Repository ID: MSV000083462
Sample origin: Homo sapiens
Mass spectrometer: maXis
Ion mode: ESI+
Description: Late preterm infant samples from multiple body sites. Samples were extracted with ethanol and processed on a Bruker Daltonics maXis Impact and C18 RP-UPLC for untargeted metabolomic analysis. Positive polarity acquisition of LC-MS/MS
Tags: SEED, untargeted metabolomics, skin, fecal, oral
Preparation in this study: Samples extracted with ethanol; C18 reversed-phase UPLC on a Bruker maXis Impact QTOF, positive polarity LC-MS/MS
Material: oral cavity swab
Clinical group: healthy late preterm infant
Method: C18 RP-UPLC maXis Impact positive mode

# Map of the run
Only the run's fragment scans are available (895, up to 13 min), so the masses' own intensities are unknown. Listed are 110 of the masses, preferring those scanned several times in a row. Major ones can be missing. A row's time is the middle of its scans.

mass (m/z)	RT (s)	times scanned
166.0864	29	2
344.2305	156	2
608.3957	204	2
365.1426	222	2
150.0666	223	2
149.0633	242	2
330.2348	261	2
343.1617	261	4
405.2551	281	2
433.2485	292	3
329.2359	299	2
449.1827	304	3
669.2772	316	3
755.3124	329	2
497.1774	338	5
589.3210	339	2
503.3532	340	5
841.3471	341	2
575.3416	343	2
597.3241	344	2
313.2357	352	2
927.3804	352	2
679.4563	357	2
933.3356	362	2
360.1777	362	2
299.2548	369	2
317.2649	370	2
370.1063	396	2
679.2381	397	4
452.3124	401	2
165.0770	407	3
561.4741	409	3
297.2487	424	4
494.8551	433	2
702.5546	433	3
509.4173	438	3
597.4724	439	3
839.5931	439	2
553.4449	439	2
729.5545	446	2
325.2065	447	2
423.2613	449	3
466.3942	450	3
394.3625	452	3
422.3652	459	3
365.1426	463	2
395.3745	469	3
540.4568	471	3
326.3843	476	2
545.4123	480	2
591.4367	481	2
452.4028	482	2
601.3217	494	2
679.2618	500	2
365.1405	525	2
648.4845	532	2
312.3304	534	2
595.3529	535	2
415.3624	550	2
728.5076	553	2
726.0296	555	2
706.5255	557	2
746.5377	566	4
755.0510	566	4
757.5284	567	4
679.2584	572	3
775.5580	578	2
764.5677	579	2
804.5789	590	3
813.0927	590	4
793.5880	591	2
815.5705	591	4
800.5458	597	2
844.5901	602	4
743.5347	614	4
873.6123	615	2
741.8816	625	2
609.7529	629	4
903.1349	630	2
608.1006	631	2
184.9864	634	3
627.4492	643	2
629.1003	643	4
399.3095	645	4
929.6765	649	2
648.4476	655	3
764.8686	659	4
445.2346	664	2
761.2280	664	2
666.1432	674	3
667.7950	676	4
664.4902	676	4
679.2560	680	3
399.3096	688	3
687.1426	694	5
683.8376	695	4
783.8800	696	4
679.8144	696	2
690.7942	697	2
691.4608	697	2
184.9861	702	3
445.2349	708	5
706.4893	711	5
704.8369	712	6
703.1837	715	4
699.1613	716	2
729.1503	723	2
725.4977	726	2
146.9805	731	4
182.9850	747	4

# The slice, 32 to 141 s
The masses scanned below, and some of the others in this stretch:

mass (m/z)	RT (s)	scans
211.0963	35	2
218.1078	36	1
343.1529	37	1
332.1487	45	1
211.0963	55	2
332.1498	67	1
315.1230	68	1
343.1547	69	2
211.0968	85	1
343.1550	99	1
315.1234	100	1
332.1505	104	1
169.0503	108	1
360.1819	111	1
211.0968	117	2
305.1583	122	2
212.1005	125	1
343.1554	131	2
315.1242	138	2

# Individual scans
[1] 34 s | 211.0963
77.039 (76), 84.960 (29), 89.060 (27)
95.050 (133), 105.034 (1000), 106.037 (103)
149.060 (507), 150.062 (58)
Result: Likely 2-(2-Hydroxyethoxy)ethyl benzoate, O=C(OCCOCCO)c1ccccc1 (C11H14O4, [M+H]+). Estimated probability 0.75. Likely class: Benzene and substituted derivatives.
Peak assignments: 77.039 = C6H5+ phenyl; 95.050 = C6H7O+; 105.034 = C7H5O+ benzoyl; 149.060 = C9H9O2+
Candidates for C11H14O4 [M+H]+, with the chance of each: 2-(2-Hydroxyethoxy)ethyl benzoate, O=C(OCCOCCO)c1ccccc1: 0.75; none of these: 0.25

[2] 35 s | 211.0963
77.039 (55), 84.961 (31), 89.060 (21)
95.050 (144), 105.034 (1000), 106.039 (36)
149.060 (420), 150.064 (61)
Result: Likely 2-(2-Hydroxyethoxy)ethyl benzoate, O=C(OCCOCCO)c1ccccc1 (C11H14O4, [M+H]+). Estimated probability 0.75. Likely class: Benzene and substituted derivatives.
Peak assignments: 77.039 = C6H5+ phenyl; 95.050 = C6H7O+; 105.034 = C7H5O+ benzoyl; 149.060 = C9H9O2+
Candidates for C11H14O4 [M+H]+, with the chance of each: 2-(2-Hydroxyethoxy)ethyl benzoate, O=C(OCCOCCO)c1ccccc1: 0.75; none of these: 0.25

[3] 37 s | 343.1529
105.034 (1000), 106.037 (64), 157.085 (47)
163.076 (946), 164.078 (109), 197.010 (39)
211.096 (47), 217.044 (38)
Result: Tentatively Di(propylene glycol) dibenzoate, CC(COCC(C)OC(=O)c1ccccc1)OC(=O)c1ccccc1 (C20H22O5, [M+H]+). Estimated probability 0.60. Likely class: Benzene and substituted derivatives.
Peak assignments: 105.034 = C7H5O+; 157.085 = C8H13O3+; 163.076 = C10H11O2+; 211.096 = C11H15O4+
Candidates for C20H22O5 [M+H]+, with the chance of each: Di(propylene glycol) dibenzoate, CC(COCC(C)OC(=O)c1ccccc1)OC(=O)c1ccccc1: 0.60; 2-(2-benzoyloxypropoxy)propyl benzoate, CC(COC(=O)c1ccccc1)OCC(C)OC(=O)c1ccccc1: 0.11; 3-(3-benzoyloxypropoxy)propyl benzoate, O=C(OCCCOCCCOC(=O)c1ccccc1)c1ccccc1: 0.10; 2-(1-benzoyloxypropan-2-yloxy)propyl benzoate, CC(COC(=O)c1ccccc1)OC(C)COC(=O)c1ccccc1: 0.09; none of these: 0.10

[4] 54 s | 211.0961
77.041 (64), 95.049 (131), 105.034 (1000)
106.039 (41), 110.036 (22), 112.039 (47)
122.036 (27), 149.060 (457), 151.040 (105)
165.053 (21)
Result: Likely 2-(2-Hydroxyethoxy)ethyl benzoate, O=C(OCCOCCO)c1ccccc1 (C11H14O4, [M+H]+). Estimated probability 0.73. Likely class: Benzene and substituted derivatives.
Peak assignments: 95.049 = C6H7O+; 105.034 = C7H5O+ benzoyl; 149.060 = C9H9O2+; 151.040 = C8H7O3+
Candidates for C11H14O4 [M+H]+, with the chance of each: 2-(2-Hydroxyethoxy)ethyl benzoate, O=C(OCCOCCO)c1ccccc1: 0.73; none of these: 0.27

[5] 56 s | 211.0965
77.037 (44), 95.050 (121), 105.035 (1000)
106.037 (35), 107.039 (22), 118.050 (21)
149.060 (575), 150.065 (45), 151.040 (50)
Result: Likely 2-(2-Hydroxyethoxy)ethyl benzoate, O=C(OCCOCCO)c1ccccc1 (C11H14O4, [M+H]+). Estimated probability 0.75. Likely class: Benzene and substituted derivatives.
Peak assignments: 77.037 = C6H5+ phenyl; 95.050 = C6H7O+; 105.035 = C7H5O+ benzoyl; 149.060 = C9H9O2+; 151.040 = C8H7O3+
Candidates for C11H14O4 [M+H]+, with the chance of each: 2-(2-Hydroxyethoxy)ethyl benzoate, O=C(OCCOCCO)c1ccccc1: 0.75; none of these: 0.25

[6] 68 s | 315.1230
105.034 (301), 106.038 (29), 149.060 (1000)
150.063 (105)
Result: Tentatively Diethylene glycol dibenzoate, O=C(OCCOCCOC(=O)c1ccccc1)c1ccccc1 (C18H18O5, [M+H]+). Estimated probability 0.56.
Peak assignments: 105.034 = C7H5O+; 149.060 = C9H9O2+
Candidates for C18H18O5 [M+H]+, with the chance of each: Diethylene glycol dibenzoate, O=C(OCCOCCOC(=O)c1ccccc1)c1ccccc1: 0.56; none of these: 0.44

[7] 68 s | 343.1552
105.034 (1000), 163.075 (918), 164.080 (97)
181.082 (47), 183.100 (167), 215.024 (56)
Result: Tentatively Di(propylene glycol) dibenzoate, CC(COCC(C)OC(=O)c1ccccc1)OC(=O)c1ccccc1 (C20H22O5, [M+H]+). Estimated probability 0.60. Likely class: Benzene and substituted derivatives.
Peak assignments: 105.034 = C7H5O+; 163.075 = C10H11O2+; 183.100 = C10H15O3+
Candidates for C20H22O5 [M+H]+, with the chance of each: Di(propylene glycol) dibenzoate, CC(COCC(C)OC(=O)c1ccccc1)OC(=O)c1ccccc1: 0.60; 2-(2-benzoyloxypropoxy)propyl benzoate, CC(COC(=O)c1ccccc1)OCC(C)OC(=O)c1ccccc1: 0.11; 3-(3-benzoyloxypropoxy)propyl benzoate, O=C(OCCCOCCCOC(=O)c1ccccc1)c1ccccc1: 0.10; 2-(1-benzoyloxypropan-2-yloxy)propyl benzoate, CC(COC(=O)c1ccccc1)OC(C)COC(=O)c1ccccc1: 0.09; none of these: 0.10

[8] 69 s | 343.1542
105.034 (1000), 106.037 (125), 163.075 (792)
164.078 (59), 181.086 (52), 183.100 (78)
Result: Tentatively Di(propylene glycol) dibenzoate, CC(COCC(C)OC(=O)c1ccccc1)OC(=O)c1ccccc1 (C20H22O5, [M+H]+). Estimated probability 0.60. Likely class: Benzene and substituted derivatives.
Peak assignments: 105.034 = C7H5O+; 163.075 = C10H11O2+; 181.086 = C10H13O3+; 183.100 = C10H15O3+
Candidates for C20H22O5 [M+H]+, with the chance of each: Di(propylene glycol) dibenzoate, CC(COCC(C)OC(=O)c1ccccc1)OC(=O)c1ccccc1: 0.60; 2-(2-benzoyloxypropoxy)propyl benzoate, CC(COC(=O)c1ccccc1)OCC(C)OC(=O)c1ccccc1: 0.11; 3-(3-benzoyloxypropoxy)propyl benzoate, O=C(OCCCOCCCOC(=O)c1ccccc1)c1ccccc1: 0.10; 2-(1-benzoyloxypropan-2-yloxy)propyl benzoate, CC(COC(=O)c1ccccc1)OC(C)COC(=O)c1ccccc1: 0.09; none of these: 0.10

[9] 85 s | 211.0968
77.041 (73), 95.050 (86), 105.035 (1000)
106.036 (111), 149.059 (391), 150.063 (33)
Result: Likely 2-(2-Hydroxyethoxy)ethyl benzoate, O=C(OCCOCCO)c1ccccc1 (C11H14O4, [M+H]+). Estimated probability 0.75. Likely class: Benzene and substituted derivatives.
Peak assignments: 95.050 = C6H7O+; 105.035 = C7H5O+ benzoyl; 149.059 = C9H9O2+
Candidates for C11H14O4 [M+H]+, with the chance of each: 2-(2-Hydroxyethoxy)ethyl benzoate, O=C(OCCOCCO)c1ccccc1: 0.75; none of these: 0.25

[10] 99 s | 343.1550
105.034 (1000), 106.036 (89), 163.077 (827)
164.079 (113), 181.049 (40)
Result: Tentatively Di(propylene glycol) dibenzoate, CC(COCC(C)OC(=O)c1ccccc1)OC(=O)c1ccccc1 (C20H22O5, [M+H]+). Estimated probability 0.61. Likely class: Benzene and substituted derivatives.
Peak assignments: 105.034 = C7H5O+; 163.077 = C10H11O2+
Candidates for C20H22O5 [M+H]+, with the chance of each: Di(propylene glycol) dibenzoate, CC(COCC(C)OC(=O)c1ccccc1)OC(=O)c1ccccc1: 0.61; 2-(2-benzoyloxypropoxy)propyl benzoate, CC(COC(=O)c1ccccc1)OCC(C)OC(=O)c1ccccc1: 0.11; 3-(3-benzoyloxypropoxy)propyl benzoate, O=C(OCCCOCCCOC(=O)c1ccccc1)c1ccccc1: 0.10; 2-(1-benzoyloxypropan-2-yloxy)propyl benzoate, CC(COC(=O)c1ccccc1)OC(C)COC(=O)c1ccccc1: 0.09; none of these: 0.09

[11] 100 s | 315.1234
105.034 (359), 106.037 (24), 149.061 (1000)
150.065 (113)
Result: Tentatively Diethylene glycol dibenzoate, O=C(OCCOCCOC(=O)c1ccccc1)c1ccccc1 (C18H18O5, [M+H]+). Estimated probability 0.56.
Peak assignments: 105.034 = C7H5O+; 149.061 = C9H9O2+
Candidates for C18H18O5 [M+H]+, with the chance of each: Diethylene glycol dibenzoate, O=C(OCCOCCOC(=O)c1ccccc1)c1ccccc1: 0.56; none of these: 0.44

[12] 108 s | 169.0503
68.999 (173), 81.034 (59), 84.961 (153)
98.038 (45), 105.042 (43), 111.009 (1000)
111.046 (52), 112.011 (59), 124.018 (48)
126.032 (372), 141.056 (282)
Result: Tentatively 2,6-Dimethoxyquinone, COC1=CC(=O)C=C(OC)C1=O (C8H8O4, [M+H]+). Estimated probability 0.60. Likely class: Organooxygen compounds.
Peak assignments: 68.999 = C3HO2+; 81.034 = C5H5O+; 111.009 = C5H3O3+; 111.046 = C6H7O2+; 141.056 = C7H9O3+
Candidates for C8H8O4 [M+H]+, with the chance of each: 2,6-Dimethoxyquinone, COC1=CC(=O)C=C(OC)C1=O: 0.60; 2,5-Dimethoxy-1,4-benzoquinone, COC1=CC(=O)C(OC)=CC1=O: 0.14; 4,5-dimethoxycyclohexa-3,5-diene-1,2-dione, COC1=CC(=O)C(=O)C=C1OC: 0.05; 3,5-dimethoxycyclohexa-3,5-diene-1,2-dione, COC1=CC(=O)C(=O)C(OC)=C1: 0.04; none of these: 0.17

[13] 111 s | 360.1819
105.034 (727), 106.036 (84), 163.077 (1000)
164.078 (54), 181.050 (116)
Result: Tentatively Di(propylene glycol) dibenzoate, CC(COCC(C)OC(=O)c1ccccc1)OC(=O)c1ccccc1 (C20H22O5, [M+NH4]+). Estimated probability 0.63. Likely class: Benzene and substituted derivatives.
Peak assignments: 105.034 = C7H5O+; 163.077 = C10H11O2+; 181.050 = C9H9O4+
Candidates for C20H22O5 [M+NH4]+, with the chance of each: Di(propylene glycol) dibenzoate, CC(COCC(C)OC(=O)c1ccccc1)OC(=O)c1ccccc1: 0.63; 2-(2-benzoyloxypropoxy)propyl benzoate, CC(COC(=O)c1ccccc1)OCC(C)OC(=O)c1ccccc1: 0.14; 2-(1-benzoyloxypropan-2-yloxy)propyl benzoate, CC(COC(=O)c1ccccc1)OC(C)COC(=O)c1ccccc1: 0.06; 3-(3-benzoyloxypropoxy)propyl benzoate, O=C(OCCCOCCCOC(=O)c1ccccc1)c1ccccc1: 0.04; none of these: 0.13

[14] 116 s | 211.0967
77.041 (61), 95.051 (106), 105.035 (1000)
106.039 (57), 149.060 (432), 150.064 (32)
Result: Likely 2-(2-Hydroxyethoxy)ethyl benzoate, O=C(OCCOCCO)c1ccccc1 (C11H14O4, [M+H]+). Estimated probability 0.75. Likely class: Benzene and substituted derivatives.
Peak assignments: 105.035 = C7H5O+ benzoyl; 149.060 = C9H9O2+
Candidates for C11H14O4 [M+H]+, with the chance of each: 2-(2-Hydroxyethoxy)ethyl benzoate, O=C(OCCOCCO)c1ccccc1: 0.75; none of these: 0.25

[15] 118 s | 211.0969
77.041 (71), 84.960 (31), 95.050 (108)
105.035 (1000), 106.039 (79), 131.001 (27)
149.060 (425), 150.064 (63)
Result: Likely 2-(2-Hydroxyethoxy)ethyl benzoate, O=C(OCCOCCO)c1ccccc1 (C11H14O4, [M+H]+). Estimated probability 0.75. Likely class: Benzene and substituted derivatives.
Peak assignments: 95.050 = C6H7O+; 105.035 = C7H5O+ benzoyl; 149.060 = C9H9O2+
Candidates for C11H14O4 [M+H]+, with the chance of each: 2-(2-Hydroxyethoxy)ethyl benzoate, O=C(OCCOCCO)c1ccccc1: 0.75; none of these: 0.25

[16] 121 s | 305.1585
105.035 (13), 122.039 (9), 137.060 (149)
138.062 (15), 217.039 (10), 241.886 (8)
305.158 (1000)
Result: Likely Hexaethylene glycol, OCCOCCOCCOCCOCCOCCO (C12H26O7, [M+Na]+). This ion alone may not settle the call. Estimated probability 0.77.
Peak assignments: 105.035 = C7H5O+; 137.060 = C8H9O2+; 305.158 = precursor

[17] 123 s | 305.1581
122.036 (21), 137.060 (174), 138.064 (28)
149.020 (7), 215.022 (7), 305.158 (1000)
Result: Likely Hexaethylene glycol, OCCOCCOCCOCCOCCOCCO (C12H26O7, [M+Na]+). This ion alone may not settle the call. Estimated probability 0.75.
Peak assignments: 137.060 = C8H9O2+; 305.158 = precursor

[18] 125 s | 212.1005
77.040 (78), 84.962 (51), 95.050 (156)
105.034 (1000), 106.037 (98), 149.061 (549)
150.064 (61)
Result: Likely 2-(2-Hydroxyethoxy)ethyl benzoate, O=C(OCCOCCO)c1ccccc1 (C11H14O4, [M+H]+). Estimated probability 0.71. Likely class: Benzene and substituted derivatives. The selected precursor is its M+1 isotope peak.

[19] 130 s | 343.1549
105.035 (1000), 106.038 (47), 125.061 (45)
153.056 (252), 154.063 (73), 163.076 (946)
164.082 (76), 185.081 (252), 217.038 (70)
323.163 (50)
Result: Tentatively Di(propylene glycol) dibenzoate, CC(COCC(C)OC(=O)c1ccccc1)OC(=O)c1ccccc1 (C20H22O5, [M+H]+). Estimated probability 0.59. Likely class: Benzene and substituted derivatives.
Peak assignments: 105.035 = C7H5O+; 125.061 = C7H9O2+; 153.056 = C8H9O3+; 163.076 = C10H11O2+; 185.081 = C9H13O4+
Candidates for C20H22O5 [M+H]+, with the chance of each: Di(propylene glycol) dibenzoate, CC(COCC(C)OC(=O)c1ccccc1)OC(=O)c1ccccc1: 0.59; 2-(2-benzoyloxypropoxy)propyl benzoate, CC(COC(=O)c1ccccc1)OCC(C)OC(=O)c1ccccc1: 0.11; 3-(3-benzoyloxypropoxy)propyl benzoate, O=C(OCCCOCCCOC(=O)c1ccccc1)c1ccccc1: 0.10; 2-(1-benzoyloxypropan-2-yloxy)propyl benzoate, CC(COC(=O)c1ccccc1)OC(C)COC(=O)c1ccccc1: 0.09; none of these: 0.11

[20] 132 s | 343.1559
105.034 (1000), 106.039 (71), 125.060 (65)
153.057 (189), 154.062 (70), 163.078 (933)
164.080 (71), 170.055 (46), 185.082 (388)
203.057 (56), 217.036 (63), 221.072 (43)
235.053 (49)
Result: Tentatively Di(propylene glycol) dibenzoate, CC(COCC(C)OC(=O)c1ccccc1)OC(=O)c1ccccc1 (C20H22O5, [M+H]+). Estimated probability 0.64. Likely class: Benzene and substituted derivatives. A better scan would help confirm this.
Peak assignments: 105.034 = C7H5O+; 125.060 = C7H9O2+; 153.057 = C8H9O3+; 185.082 = C9H13O4+
Candidates for C20H22O5 [M+H]+, with the chance of each: Di(propylene glycol) dibenzoate, CC(COCC(C)OC(=O)c1ccccc1)OC(=O)c1ccccc1: 0.64; 2-(2-benzoyloxypropoxy)propyl benzoate, CC(COC(=O)c1ccccc1)OCC(C)OC(=O)c1ccccc1: 0.07; 3-(3-benzoyloxypropoxy)propyl benzoate, O=C(OCCCOCCCOC(=O)c1ccccc1)c1ccccc1: 0.07; none of these: 0.22

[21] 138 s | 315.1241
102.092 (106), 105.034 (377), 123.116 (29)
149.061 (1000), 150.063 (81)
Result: Likely Diethylene glycol dibenzoate, O=C(OCCOCCOC(=O)c1ccccc1)c1ccccc1 or a close isomer (C18H18O5, [M+H]+). Estimated probability 0.89.
Peak assignments: 105.034 = C7H5O+; 149.061 = C9H9O2+
Candidates for C18H18O5 [M+H]+, with the chance of each: Diethylene glycol dibenzoate, O=C(OCCOCCOC(=O)c1ccccc1)c1ccccc1: 0.48; none of these: 0.52

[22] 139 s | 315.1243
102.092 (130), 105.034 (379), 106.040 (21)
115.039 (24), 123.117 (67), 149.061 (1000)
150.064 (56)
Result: Likely Diethylene glycol dibenzoate, O=C(OCCOCCOC(=O)c1ccccc1)c1ccccc1 or a close isomer (C18H18O5, [M+H]+). Estimated probability 0.88.
Peak assignments: 105.034 = C7H5O+; 149.061 = C9H9O2+
Candidates for C18H18O5 [M+H]+, with the chance of each: Diethylene glycol dibenzoate, O=C(OCCOCCOC(=O)c1ccccc1)c1ccccc1: 0.48; none of these: 0.52

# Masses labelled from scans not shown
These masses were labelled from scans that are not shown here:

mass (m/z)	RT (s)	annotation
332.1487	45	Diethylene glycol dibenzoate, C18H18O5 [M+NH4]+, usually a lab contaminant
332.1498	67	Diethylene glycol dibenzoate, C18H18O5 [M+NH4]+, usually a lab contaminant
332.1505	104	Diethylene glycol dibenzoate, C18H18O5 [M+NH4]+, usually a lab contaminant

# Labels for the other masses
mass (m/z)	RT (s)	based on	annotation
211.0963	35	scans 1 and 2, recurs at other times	likely 2-(2-Hydroxyethoxy)ethyl benzoate, C11H14O4 [M+H]+, usually a lab contaminant (perhaps background, or a peak's tail)
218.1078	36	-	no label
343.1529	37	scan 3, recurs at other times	tentatively Di(propylene glycol) dibenzoate, C20H22O5 [M+H]+, usually a lab contaminant (perhaps background, or a peak's tail)
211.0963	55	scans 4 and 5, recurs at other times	likely 2-(2-Hydroxyethoxy)ethyl benzoate, C11H14O4 [M+H]+, usually a lab contaminant (perhaps background, or a peak's tail)
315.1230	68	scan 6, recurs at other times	tentatively Diethylene glycol dibenzoate, C18H18O5 [M+H]+, usually a lab contaminant (perhaps background, or a peak's tail)
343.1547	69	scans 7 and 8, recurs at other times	tentatively Di(propylene glycol) dibenzoate, C20H22O5 [M+H]+, usually a lab contaminant (perhaps background, or a peak's tail)
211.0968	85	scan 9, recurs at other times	likely 2-(2-Hydroxyethoxy)ethyl benzoate, C11H14O4 [M+H]+, usually a lab contaminant (perhaps background, or a peak's tail)
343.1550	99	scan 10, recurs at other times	tentatively Di(propylene glycol) dibenzoate, C20H22O5 [M+H]+, usually a lab contaminant (perhaps background, or a peak's tail)
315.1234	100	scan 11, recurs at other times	tentatively Diethylene glycol dibenzoate, C18H18O5 [M+H]+, usually a lab contaminant (perhaps background, or a peak's tail)
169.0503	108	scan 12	tentatively 2,6-Dimethoxyquinone, C8H8O4 [M+H]+
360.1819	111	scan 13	tentatively Di(propylene glycol) dibenzoate, C20H22O5 [M+NH4]+, usually a lab contaminant
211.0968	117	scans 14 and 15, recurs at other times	likely 2-(2-Hydroxyethoxy)ethyl benzoate, C11H14O4 [M+H]+, usually a lab contaminant (perhaps background, or a peak's tail)
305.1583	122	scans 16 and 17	likely Hexaethylene glycol, C12H26O7 [M+Na]+, usually a lab contaminant
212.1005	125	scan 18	perhaps an isotope peak of C11H15O4+
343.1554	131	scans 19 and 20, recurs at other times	tentatively Di(propylene glycol) dibenzoate, C20H22O5 [M+H]+, usually a lab contaminant (perhaps background, or a peak's tail)
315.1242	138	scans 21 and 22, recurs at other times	likely Diethylene glycol dibenzoate or an isomer, C18H18O5 [M+H]+, usually a lab contaminant (perhaps background, or a peak's tail)